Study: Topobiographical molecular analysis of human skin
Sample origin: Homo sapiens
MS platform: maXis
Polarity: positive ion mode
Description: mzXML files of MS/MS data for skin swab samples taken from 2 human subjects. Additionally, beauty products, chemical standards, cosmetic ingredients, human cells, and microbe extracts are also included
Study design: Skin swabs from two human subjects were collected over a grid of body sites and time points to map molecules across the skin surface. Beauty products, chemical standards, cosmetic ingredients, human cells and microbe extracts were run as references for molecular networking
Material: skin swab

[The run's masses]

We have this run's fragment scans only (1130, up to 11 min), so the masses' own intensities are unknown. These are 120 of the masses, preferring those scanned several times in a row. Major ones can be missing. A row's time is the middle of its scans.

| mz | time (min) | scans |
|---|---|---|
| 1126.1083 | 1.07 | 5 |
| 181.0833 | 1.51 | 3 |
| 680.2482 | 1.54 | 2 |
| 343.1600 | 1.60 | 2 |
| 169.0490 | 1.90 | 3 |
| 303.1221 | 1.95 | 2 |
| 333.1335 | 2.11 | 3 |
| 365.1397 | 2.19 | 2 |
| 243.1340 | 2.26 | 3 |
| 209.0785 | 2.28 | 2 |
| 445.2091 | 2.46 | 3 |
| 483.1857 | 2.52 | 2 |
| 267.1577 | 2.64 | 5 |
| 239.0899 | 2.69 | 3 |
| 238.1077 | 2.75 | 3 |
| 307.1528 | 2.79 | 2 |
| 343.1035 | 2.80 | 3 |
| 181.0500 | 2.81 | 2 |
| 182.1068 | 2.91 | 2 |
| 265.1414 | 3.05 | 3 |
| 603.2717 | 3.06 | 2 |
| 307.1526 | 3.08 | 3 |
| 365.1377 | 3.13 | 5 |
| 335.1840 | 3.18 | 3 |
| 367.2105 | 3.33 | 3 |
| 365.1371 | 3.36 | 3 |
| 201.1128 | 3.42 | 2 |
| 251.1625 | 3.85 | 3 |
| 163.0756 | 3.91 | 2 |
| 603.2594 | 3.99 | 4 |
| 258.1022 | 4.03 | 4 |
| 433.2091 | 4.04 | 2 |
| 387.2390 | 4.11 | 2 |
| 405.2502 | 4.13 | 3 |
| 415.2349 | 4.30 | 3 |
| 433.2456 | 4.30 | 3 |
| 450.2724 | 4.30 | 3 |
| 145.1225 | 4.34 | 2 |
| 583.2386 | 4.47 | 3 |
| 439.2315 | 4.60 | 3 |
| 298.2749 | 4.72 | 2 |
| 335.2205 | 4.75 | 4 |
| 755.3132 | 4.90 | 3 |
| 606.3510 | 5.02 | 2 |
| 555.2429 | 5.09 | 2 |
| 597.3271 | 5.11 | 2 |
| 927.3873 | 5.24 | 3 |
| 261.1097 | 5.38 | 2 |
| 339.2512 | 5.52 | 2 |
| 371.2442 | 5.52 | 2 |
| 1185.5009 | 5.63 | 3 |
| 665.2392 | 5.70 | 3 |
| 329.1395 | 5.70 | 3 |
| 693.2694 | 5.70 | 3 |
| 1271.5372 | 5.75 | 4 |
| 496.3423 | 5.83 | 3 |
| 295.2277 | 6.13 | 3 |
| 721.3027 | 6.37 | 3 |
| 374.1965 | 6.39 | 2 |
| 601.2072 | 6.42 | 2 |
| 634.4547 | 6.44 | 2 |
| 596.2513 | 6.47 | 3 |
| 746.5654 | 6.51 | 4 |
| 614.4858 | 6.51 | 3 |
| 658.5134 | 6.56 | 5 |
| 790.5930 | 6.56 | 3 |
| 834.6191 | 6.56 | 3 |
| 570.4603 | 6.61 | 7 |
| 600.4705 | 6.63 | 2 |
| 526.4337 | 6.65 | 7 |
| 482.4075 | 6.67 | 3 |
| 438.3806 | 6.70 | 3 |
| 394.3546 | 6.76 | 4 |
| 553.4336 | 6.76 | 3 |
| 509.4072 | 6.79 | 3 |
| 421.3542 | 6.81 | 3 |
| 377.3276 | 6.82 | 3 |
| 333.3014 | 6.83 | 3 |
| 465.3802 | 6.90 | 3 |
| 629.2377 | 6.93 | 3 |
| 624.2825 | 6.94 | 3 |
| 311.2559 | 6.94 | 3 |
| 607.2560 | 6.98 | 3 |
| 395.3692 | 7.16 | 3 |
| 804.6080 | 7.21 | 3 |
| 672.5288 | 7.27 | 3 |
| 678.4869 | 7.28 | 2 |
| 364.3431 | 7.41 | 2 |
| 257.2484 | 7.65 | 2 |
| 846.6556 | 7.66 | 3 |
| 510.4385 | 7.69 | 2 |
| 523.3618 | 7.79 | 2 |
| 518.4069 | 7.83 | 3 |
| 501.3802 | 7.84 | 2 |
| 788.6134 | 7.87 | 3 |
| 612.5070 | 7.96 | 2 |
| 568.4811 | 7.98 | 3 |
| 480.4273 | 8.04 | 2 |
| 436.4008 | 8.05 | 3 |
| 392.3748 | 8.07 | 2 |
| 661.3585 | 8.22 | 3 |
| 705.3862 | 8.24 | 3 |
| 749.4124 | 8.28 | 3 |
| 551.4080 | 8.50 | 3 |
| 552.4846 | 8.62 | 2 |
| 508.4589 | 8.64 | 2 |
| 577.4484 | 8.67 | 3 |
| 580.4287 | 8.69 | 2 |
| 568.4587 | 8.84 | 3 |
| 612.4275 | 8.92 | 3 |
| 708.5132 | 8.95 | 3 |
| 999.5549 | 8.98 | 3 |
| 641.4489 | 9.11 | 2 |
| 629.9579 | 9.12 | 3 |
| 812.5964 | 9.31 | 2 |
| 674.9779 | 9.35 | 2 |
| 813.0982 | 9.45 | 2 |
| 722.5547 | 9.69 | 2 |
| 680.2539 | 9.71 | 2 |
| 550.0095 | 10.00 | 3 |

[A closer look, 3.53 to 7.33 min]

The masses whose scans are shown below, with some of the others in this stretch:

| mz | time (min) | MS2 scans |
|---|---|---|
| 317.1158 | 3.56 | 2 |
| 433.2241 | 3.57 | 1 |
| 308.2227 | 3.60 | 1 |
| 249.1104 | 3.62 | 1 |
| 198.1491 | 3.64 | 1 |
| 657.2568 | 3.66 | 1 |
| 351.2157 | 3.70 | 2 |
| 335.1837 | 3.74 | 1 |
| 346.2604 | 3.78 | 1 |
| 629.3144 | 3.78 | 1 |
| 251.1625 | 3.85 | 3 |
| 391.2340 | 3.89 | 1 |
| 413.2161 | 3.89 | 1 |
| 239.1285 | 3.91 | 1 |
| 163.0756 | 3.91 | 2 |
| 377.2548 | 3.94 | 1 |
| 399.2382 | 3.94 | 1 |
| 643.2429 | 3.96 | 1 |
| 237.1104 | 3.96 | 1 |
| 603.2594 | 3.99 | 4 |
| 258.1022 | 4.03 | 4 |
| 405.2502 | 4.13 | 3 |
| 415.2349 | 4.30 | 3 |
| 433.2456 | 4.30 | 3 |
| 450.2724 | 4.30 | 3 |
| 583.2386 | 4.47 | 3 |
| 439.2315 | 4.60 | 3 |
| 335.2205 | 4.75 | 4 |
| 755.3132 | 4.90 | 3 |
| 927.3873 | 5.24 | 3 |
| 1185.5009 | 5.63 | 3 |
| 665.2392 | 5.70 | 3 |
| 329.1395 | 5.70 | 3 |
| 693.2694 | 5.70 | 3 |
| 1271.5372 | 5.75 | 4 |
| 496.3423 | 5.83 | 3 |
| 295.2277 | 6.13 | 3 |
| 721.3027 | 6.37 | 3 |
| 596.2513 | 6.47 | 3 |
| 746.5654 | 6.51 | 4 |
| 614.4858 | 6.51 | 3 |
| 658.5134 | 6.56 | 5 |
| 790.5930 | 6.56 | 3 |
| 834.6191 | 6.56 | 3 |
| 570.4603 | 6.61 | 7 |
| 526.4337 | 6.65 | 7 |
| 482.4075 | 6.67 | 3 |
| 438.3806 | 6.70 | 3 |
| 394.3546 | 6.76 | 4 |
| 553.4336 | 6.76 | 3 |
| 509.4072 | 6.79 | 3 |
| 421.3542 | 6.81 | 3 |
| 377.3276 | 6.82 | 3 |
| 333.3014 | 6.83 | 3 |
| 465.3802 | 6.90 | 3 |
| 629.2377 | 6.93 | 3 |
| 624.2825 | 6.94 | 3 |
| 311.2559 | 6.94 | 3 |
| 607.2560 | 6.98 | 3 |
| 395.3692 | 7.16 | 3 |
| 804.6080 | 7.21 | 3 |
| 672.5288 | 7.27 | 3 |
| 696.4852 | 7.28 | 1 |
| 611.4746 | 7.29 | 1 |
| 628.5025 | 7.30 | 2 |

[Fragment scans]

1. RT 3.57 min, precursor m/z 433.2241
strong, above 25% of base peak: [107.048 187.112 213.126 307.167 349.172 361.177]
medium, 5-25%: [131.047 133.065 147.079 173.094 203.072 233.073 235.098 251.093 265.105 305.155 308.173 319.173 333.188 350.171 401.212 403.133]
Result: C24H33O7+; most likely C24H32O7 as [M+H]+. No structure assigned. A better scan would help confirm this. (p = 0.88).
Peak formulas, by exact mass:
  m/z 361.177 C24H25O3+
  m/z 333.188 C16H29O7+
  m/z 319.173 C15H27O7+
  m/z 307.167 C21H23O2+
  m/z 265.105 C14H17O5+
  m/z 251.093 C13H15O5+
  m/z 213.126 C15H17O+
  m/z 187.112 C13H15O+
  m/z 173.094 C12H13O+
  m/z 147.079 C10H11O+
  m/z 133.065 C9H9O+
  m/z 131.047 C9H7O+
  m/z 107.048 C7H7O+

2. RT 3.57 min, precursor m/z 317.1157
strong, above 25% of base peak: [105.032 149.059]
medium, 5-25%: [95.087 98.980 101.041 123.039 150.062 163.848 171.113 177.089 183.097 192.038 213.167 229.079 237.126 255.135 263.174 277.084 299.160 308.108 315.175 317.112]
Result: Best ion formula, uncertain: C19H18NaO3+. Another ion of the same compound would help confirm this. (p = 0.62).
Peak formulas, by exact mass:
  m/z 317.112 C19H18NaO3+ precursor
  m/z 149.059 C9H9O2+
  m/z 123.039 C5H8NaO2+

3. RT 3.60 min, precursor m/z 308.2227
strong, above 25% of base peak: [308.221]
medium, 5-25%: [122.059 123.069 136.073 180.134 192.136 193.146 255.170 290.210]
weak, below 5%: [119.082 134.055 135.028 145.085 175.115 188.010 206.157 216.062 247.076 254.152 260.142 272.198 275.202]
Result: Best ion formula, uncertain: C18H30NO3+.

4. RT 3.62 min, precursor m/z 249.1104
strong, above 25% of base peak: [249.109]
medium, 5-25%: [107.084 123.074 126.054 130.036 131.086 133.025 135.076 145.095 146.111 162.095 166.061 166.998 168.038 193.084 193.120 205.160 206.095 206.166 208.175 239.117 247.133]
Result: The ion is C12H18NaO4+. Another ion of the same compound would help confirm this.

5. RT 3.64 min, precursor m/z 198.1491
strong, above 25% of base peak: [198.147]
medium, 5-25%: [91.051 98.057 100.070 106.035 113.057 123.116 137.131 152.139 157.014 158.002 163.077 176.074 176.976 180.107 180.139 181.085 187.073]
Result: Best ion formula, uncertain: C11H20NO2+. A better scan would help confirm this.

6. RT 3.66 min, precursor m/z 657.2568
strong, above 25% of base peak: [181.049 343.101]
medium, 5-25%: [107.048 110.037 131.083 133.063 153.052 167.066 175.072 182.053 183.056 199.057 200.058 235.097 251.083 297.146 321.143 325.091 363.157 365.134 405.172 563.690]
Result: Best ion formula, uncertain: C34H41O13+. A better scan would help confirm this. (p = 0.59).
Peak formulas, by exact mass:
  m/z 365.134 C22H21O5+
  m/z 363.157 C23H23O4+
  m/z 343.101 C15H19O9+
  m/z 325.091 C15H17O8+
  m/z 321.143 C21H21O3+
  m/z 297.146 C19H21O3+
  m/z 251.083 C20H11+
  m/z 235.097 C13H15O4+
  m/z 181.049 C9H9O4+
  m/z 153.052 C8H9O3+
  m/z 133.063 C9H9O+
  m/z 131.083 C10H11+
  m/z 107.048 C7H7O+

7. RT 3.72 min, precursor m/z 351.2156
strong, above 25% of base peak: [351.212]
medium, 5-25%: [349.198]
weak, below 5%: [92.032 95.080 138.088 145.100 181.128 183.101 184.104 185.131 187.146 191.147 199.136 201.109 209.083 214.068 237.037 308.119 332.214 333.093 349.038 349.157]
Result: Best ion formula, uncertain: C18H32NaO5+. Another ion of the same compound would help confirm this.

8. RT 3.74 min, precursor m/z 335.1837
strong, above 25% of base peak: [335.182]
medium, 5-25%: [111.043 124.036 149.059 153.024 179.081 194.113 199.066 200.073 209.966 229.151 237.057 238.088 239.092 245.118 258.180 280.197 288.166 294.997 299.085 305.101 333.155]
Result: Best ion formula, uncertain: C17H28NaO5+. Another ion of the same compound would help confirm this.

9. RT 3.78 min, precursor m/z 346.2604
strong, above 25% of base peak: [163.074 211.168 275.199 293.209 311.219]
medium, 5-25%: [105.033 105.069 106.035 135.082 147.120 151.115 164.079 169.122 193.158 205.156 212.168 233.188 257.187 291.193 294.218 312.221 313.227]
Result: C18H36NO5+; most likely C18H32O5 as [M+NH4]+. No structure assigned. A better scan would help confirm this. (p = 0.87).
Peak formulas, by exact mass:
  m/z 311.219 C18H31O4+ loss of H2O + NH3
  m/z 293.209 C18H29O3+ loss of 2 H2O + NH3
  m/z 275.199 C18H27O2+
  m/z 257.187 C18H25O+
  m/z 233.188 C16H25O+
  m/z 211.168 C13H23O2+
  m/z 169.122 C10H17O2+
  m/z 163.074 C10H11O2+
  m/z 135.082 C9H11O+
  m/z 105.069 C8H9+
  m/z 105.033 C7H5O+

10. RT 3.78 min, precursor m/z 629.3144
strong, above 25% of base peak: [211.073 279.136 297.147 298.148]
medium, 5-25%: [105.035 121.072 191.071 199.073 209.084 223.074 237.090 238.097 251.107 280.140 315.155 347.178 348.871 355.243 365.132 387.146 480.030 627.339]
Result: The ion is C38H45O8+. A better scan would help confirm this. (p = 0.92).
Peak formulas, by exact mass:
  m/z 365.132 C22H21O5+
  m/z 347.178 C27H23+
  m/z 315.155 C19H23O4+
  m/z 297.147 C19H21O3+
  m/z 279.136 C19H19O2+
  m/z 251.107 C17H15O2+
  m/z 237.090 C16H13O2+
  m/z 223.074 C15H11O2+
  m/z 211.073 C14H11O2+
  m/z 199.073 C13H11O2+
  m/z 191.071 C11H11O3+
  m/z 105.035 C7H5O+

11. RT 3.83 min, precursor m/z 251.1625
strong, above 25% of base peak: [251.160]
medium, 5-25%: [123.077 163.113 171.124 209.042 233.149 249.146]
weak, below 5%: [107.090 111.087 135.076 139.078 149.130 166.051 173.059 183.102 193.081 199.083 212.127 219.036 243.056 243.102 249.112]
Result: Best ion formula, uncertain: C15H23O3+. A better scan would help confirm this.

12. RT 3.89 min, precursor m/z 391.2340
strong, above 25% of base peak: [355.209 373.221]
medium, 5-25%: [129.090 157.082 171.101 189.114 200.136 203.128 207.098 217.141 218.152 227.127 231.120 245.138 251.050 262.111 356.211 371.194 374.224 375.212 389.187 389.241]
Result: Best ion formula, uncertain: C19H35O8+.
Peak formulas, by exact mass:
  m/z 373.221 C19H33O7+ loss of H2O
  m/z 355.209 C19H31O6+ loss of 2 H2O
  m/z 245.138 C12H21O5+
  m/z 231.120 C11H19O5+
  m/z 227.127 C12H19O4+
  m/z 217.141 C11H21O4+
  m/z 207.098 C12H15O3+
  m/z 203.128 C10H19O4+
  m/z 171.101 C9H15O3+
  m/z 129.090 C7H13O2+

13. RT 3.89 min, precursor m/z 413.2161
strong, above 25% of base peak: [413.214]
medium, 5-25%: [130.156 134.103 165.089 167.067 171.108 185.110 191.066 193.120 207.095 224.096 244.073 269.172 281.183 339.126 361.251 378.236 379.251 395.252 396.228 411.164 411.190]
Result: The ion is C19H34NaO8+. Another ion of the same compound would help confirm this.

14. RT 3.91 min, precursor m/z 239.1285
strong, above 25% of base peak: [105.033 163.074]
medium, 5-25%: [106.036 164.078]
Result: Best ion formula, uncertain: C13H19O4+. A better scan would help confirm this. (p = 0.71).
Chance of each structure for C13H18O4 [M+H]+:
  1-(2-hydroxypropoxy)propan-2-yl benzoate, CC(O)COCC(C)OC(=O)c1ccccc1: 12%
  1-(1-hydroxypropan-2-yloxy)propan-2-yl benzoate, CC(CO)OCC(C)OC(=O)c1ccccc1: 6%
  2-(2-hydroxypropoxy)propyl benzoate, CC(O)COC(C)COC(=O)c1ccccc1: 5%
  3-(3-hydroxypropoxy)propyl benzoate, O=C(OCCCOCCCO)c1ccccc1: 4%
  2-(1-hydroxypropan-2-yloxy)propyl benzoate, CC(CO)OC(C)COC(=O)c1ccccc1: 3%
  other: 70%
Peak formulas, by exact mass:
  m/z 163.074 C10H11O2+ loss of C3H8O2
  m/z 105.033 C7H5O+

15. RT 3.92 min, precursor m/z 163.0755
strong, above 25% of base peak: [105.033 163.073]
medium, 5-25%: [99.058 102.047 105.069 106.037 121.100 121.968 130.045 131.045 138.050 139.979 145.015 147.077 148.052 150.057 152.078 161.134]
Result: C10H11O2+; most likely C10H10O2 as [M+H]+. No structure assigned. (p = 0.72).
Chance of each structure for C10H10O2 [M+H]+:
  2,5-dimethoxybicyclo[4.2.0]octa-1,3,5,7-tetraene, COc1ccc(OC)c2c1C=C2: 28%
  [6-(2-methoxyethenyl)cyclohexa-2,4-dien-1-ylidene]methanone, COC=CC1C=CC=CC1=C=O: 15%
  Benzoylacetone, CC(=O)CC(=O)c1ccccc1: 12%
  Allyl benzoate, C=CCOC(=O)c1ccccc1: 4%
  other: 41%
Peak formulas, by exact mass:
  m/z 163.073 C10H11O2+ precursor
  m/z 105.069 C8H9+ loss of C2H2O2
  m/z 105.033 C7H5O+ loss of C3H6O

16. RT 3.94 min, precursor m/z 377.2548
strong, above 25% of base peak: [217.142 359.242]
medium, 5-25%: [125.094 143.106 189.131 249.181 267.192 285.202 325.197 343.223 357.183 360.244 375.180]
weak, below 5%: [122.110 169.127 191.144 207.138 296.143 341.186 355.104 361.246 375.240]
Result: Best ion formula, uncertain: C19H37O7+.
Peak formulas, by exact mass:
  m/z 359.242 C19H35O6+ loss of H2O
  m/z 325.197 C18H29O5+
  m/z 285.202 C16H29O4+ loss of C3H8O3
  m/z 267.192 C16H27O3+
  m/z 249.181 C16H25O2+
  m/z 217.142 C11H21O4+
  m/z 207.138 C13H19O2+
  m/z 191.144 C13H19O+
  m/z 143.106 C8H15O2+
  m/z 125.094 C8H13O+

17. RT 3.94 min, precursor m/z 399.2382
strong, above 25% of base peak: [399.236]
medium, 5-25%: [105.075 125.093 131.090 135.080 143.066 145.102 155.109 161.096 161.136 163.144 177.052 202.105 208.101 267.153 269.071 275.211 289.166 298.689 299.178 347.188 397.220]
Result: Best ion formula, uncertain: C19H36NaO7+. Another ion of the same compound would help confirm this.

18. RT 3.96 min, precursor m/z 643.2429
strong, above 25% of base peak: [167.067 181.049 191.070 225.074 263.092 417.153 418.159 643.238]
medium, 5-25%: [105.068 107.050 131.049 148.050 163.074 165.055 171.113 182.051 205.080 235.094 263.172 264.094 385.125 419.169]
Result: C33H39O13+; most likely C33H38O13 as [M+H]+. No structure assigned. (p = 0.75). Class: Furanoid lignans.
Peak formulas, by exact mass:
  m/z 643.238 C33H39O13+ precursor
  m/z 417.153 C22H25O8+
  m/z 385.125 C21H21O7+
  m/z 263.092 C14H15O5+
  m/z 235.094 C13H15O4+
  m/z 225.074 C11H13O5+
  m/z 191.070 C11H11O3+
  m/z 181.049 C9H9O4+
  m/z 165.055 C9H9O3+
  m/z 163.074 C10H11O2+
  m/z 131.049 C9H7O+
  m/z 107.050 C7H7O+
  m/z 105.068 C8H9+

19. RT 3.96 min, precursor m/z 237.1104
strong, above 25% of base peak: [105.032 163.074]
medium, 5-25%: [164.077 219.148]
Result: Best ion formula, uncertain: C13H17O4+. A better scan would help confirm this. (p = 0.63).
Peak formulas, by exact mass:
  m/z 163.074 C10H11O2+ loss of C3H6O2
  m/z 105.032 C7H5O+

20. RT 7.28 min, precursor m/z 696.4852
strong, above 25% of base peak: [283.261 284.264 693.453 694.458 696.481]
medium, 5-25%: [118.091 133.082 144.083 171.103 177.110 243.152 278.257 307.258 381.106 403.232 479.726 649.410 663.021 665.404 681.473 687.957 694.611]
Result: Best ion formula, uncertain: C33H71NNaO12+. Another ion of the same compound would help confirm this.

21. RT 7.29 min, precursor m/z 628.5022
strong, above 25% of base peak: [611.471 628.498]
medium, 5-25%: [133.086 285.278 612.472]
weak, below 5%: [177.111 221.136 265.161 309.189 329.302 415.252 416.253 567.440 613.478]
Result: Tentatively CCCCCCCCCCCCCCOCCOCCOCCOCCOCCOCCOCCOCCOCCO or a related isomer (C32H66O10, [M+NH4]+). (p = 0.52). Class: Organooxygen compounds.
Peak formulas, by exact mass:
  m/z 628.498 C32H70NO10+ precursor
  m/z 611.471 C32H67O10+ loss of NH3
  m/z 567.440 C30H63O9+ loss of C2H7NO
  m/z 415.252 C18H39O10+
  m/z 329.302 C20H41O3+
  m/z 309.189 C14H29O7+
  m/z 285.278 C18H37O2+
  m/z 265.161 C12H25O6+
  m/z 221.136 C10H21O5+
  m/z 177.111 C8H17O4+
  m/z 133.086 C6H13O3+

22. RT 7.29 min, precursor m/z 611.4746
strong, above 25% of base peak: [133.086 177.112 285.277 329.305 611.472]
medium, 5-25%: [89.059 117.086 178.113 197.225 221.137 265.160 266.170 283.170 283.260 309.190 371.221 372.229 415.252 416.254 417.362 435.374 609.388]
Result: Comes out with scan 21, and the two masses fit one molecule, C32H66O10, as [M+NH4]+ there and [M+H]+ here. So this ion is probably C32H67O10+.
Chance of each structure for C32H66O10 [M+H]+:
  CCCCCCCCCCCCCCOCCOCCOCCOCCOCCOCCOCCOCCOCCO: 37%
  CC(C)(C)OCCCCCCCCCCCCOCCOCCOCCOCCOCCOCCOCCOCCO: 6%
  CCCCCCCCCCCCOCCC(C)OCCOCCOCCOCCOCCOCCOCCOCCO: 5%
  CCCCCCCCCCCCOCC(CC)OCCOCCOCCOCCOCCOCCOCCOCCO: 4%
  other: 48%
Peak formulas, by exact mass:
  m/z 611.472 C32H67O10+ precursor
  m/z 415.252 C18H39O10+
  m/z 371.221 C16H35O9+
  m/z 329.305 C20H41O3+
  m/z 309.190 C14H29O7+
  m/z 285.277 C18H37O2+
  m/z 283.260 C18H35O2+
  m/z 283.170 C19H23O2+
  m/z 265.160 C19H21O+
  m/z 221.137 C10H21O5+
  m/z 197.225 C14H29+
  m/z 177.112 C8H17O4+
  m/z 133.086 C6H13O3+
  m/z 89.059 C4H9O2+

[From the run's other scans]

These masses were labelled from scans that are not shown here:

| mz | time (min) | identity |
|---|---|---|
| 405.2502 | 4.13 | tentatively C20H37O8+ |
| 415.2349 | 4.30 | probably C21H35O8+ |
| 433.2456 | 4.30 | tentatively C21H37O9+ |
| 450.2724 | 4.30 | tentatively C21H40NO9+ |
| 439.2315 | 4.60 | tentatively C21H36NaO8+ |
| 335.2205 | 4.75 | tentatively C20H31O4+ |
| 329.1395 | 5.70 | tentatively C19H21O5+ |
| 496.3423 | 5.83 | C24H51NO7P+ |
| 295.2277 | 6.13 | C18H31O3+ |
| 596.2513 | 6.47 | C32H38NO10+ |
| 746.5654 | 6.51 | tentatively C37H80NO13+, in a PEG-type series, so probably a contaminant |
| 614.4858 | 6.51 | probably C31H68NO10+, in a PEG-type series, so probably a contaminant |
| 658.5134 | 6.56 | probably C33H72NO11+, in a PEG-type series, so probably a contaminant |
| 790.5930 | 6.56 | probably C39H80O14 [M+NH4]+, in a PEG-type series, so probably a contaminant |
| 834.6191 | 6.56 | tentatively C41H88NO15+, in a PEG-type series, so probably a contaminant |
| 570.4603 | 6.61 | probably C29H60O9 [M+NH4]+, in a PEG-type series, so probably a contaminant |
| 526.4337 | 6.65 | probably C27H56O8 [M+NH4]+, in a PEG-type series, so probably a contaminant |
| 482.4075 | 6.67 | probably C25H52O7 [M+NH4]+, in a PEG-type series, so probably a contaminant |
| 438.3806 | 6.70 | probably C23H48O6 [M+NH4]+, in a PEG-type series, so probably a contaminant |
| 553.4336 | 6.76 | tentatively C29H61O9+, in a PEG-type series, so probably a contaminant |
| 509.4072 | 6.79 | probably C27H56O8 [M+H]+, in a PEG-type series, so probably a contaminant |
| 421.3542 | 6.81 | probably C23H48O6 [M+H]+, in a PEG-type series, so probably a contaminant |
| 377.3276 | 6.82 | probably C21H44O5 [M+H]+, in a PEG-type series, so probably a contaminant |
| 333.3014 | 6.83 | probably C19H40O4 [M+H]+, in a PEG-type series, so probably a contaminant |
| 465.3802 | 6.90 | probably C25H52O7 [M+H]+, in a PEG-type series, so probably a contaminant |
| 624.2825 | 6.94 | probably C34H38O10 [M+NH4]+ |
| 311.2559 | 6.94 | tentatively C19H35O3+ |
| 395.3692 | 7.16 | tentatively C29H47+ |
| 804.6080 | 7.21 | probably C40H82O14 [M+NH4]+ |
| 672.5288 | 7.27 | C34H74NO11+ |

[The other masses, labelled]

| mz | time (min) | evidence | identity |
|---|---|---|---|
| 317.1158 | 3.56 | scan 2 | tentatively C19H18NaO3+ |
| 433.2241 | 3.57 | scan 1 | probably C24H32O7 [M+H]+ |
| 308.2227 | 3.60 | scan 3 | tentatively C18H30NO3+ |
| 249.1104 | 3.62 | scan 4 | probably C12H18NaO4+ |
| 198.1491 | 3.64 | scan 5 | tentatively C11H20NO2+ |
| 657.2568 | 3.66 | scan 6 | tentatively C34H41O13+ |
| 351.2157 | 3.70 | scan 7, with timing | probably [M+Na]+ of the molecule that gives 346.2604 (C18H32O5) |
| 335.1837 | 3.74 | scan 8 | tentatively C17H28NaO5+ |
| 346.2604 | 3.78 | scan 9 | probably C18H32O5 [M+NH4]+ |
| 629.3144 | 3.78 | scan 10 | probably C38H45O8+ |
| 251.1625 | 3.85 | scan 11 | tentatively C15H23O3+ |
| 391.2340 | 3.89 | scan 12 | tentatively C19H35O8+ |
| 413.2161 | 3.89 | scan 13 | probably C19H34NaO8+ |
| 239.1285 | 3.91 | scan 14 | tentatively C13H19O4+ |
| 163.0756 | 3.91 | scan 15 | probably C10H10O2 [M+H]+ |
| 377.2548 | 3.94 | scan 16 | tentatively C19H37O7+ |
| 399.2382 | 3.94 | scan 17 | tentatively C19H36NaO7+ |
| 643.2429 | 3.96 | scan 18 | probably C33H38O13 [M+H]+ |
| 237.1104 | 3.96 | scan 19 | tentatively C13H17O4+ |
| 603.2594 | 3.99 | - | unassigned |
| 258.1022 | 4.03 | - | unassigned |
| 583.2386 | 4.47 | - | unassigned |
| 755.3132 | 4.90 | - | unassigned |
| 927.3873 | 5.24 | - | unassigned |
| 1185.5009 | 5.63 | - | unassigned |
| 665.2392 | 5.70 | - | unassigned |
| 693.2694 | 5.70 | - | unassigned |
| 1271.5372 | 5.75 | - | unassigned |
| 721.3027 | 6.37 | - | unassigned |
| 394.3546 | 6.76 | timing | probably [M+NH4]+ of the molecule that gives 377.3276 (C21H44O5), in a PEG-type series, so probably a contaminant |
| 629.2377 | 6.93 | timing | probably [M+Na]+ of the molecule that gives 624.2825 (C34H38O10) |
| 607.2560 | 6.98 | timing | probably [M+H]+ of the molecule that gives 624.2825 (C34H38O10) |
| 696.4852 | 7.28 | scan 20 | tentatively C33H71NNaO12+ |
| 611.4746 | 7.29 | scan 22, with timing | probably [M+H]+ of the molecule that gives 628.5025 (tentatively CCCCCCCCCCCCCCOCCOCCOCCOCCOCCOCCOCCOCCOCCO or an isomer), usually a lab contaminant |
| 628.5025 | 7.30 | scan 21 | tentatively CCCCCCCCCCCCCCOCCOCCOCCOCCOCCOCCOCCOCCOCCO or an isomer, C32H66O10 [M+NH4]+, usually a lab contaminant |

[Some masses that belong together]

- At 3.78 min, 2 masses probably come from one molecule, C18H32O5: 346.2604 [M+NH4]+ and 351.2157 [M+Na]+.
- At 6.82 min, 2 masses probably come from one molecule, C21H44O5, in a PEG-type series, so probably a contaminant: 377.3276 [M+H]+ and 394.3546 [M+NH4]+.
- At 6.94 min, 3 masses probably come from one molecule, C34H38O10: 624.2825 [M+NH4]+, 607.2560 [M+H]+ and 629.2377 [M+Na]+.
- At 7.30 min, 2 masses probably come from one molecule, tentatively CCCCCCCCCCCCCCOCCOCCOCCOCCOCCOCCOCCOCCOCCO or an isomer (C32H66O10), usually a lab contaminant: 628.5025 [M+NH4]+ and 611.4746 [M+H]+.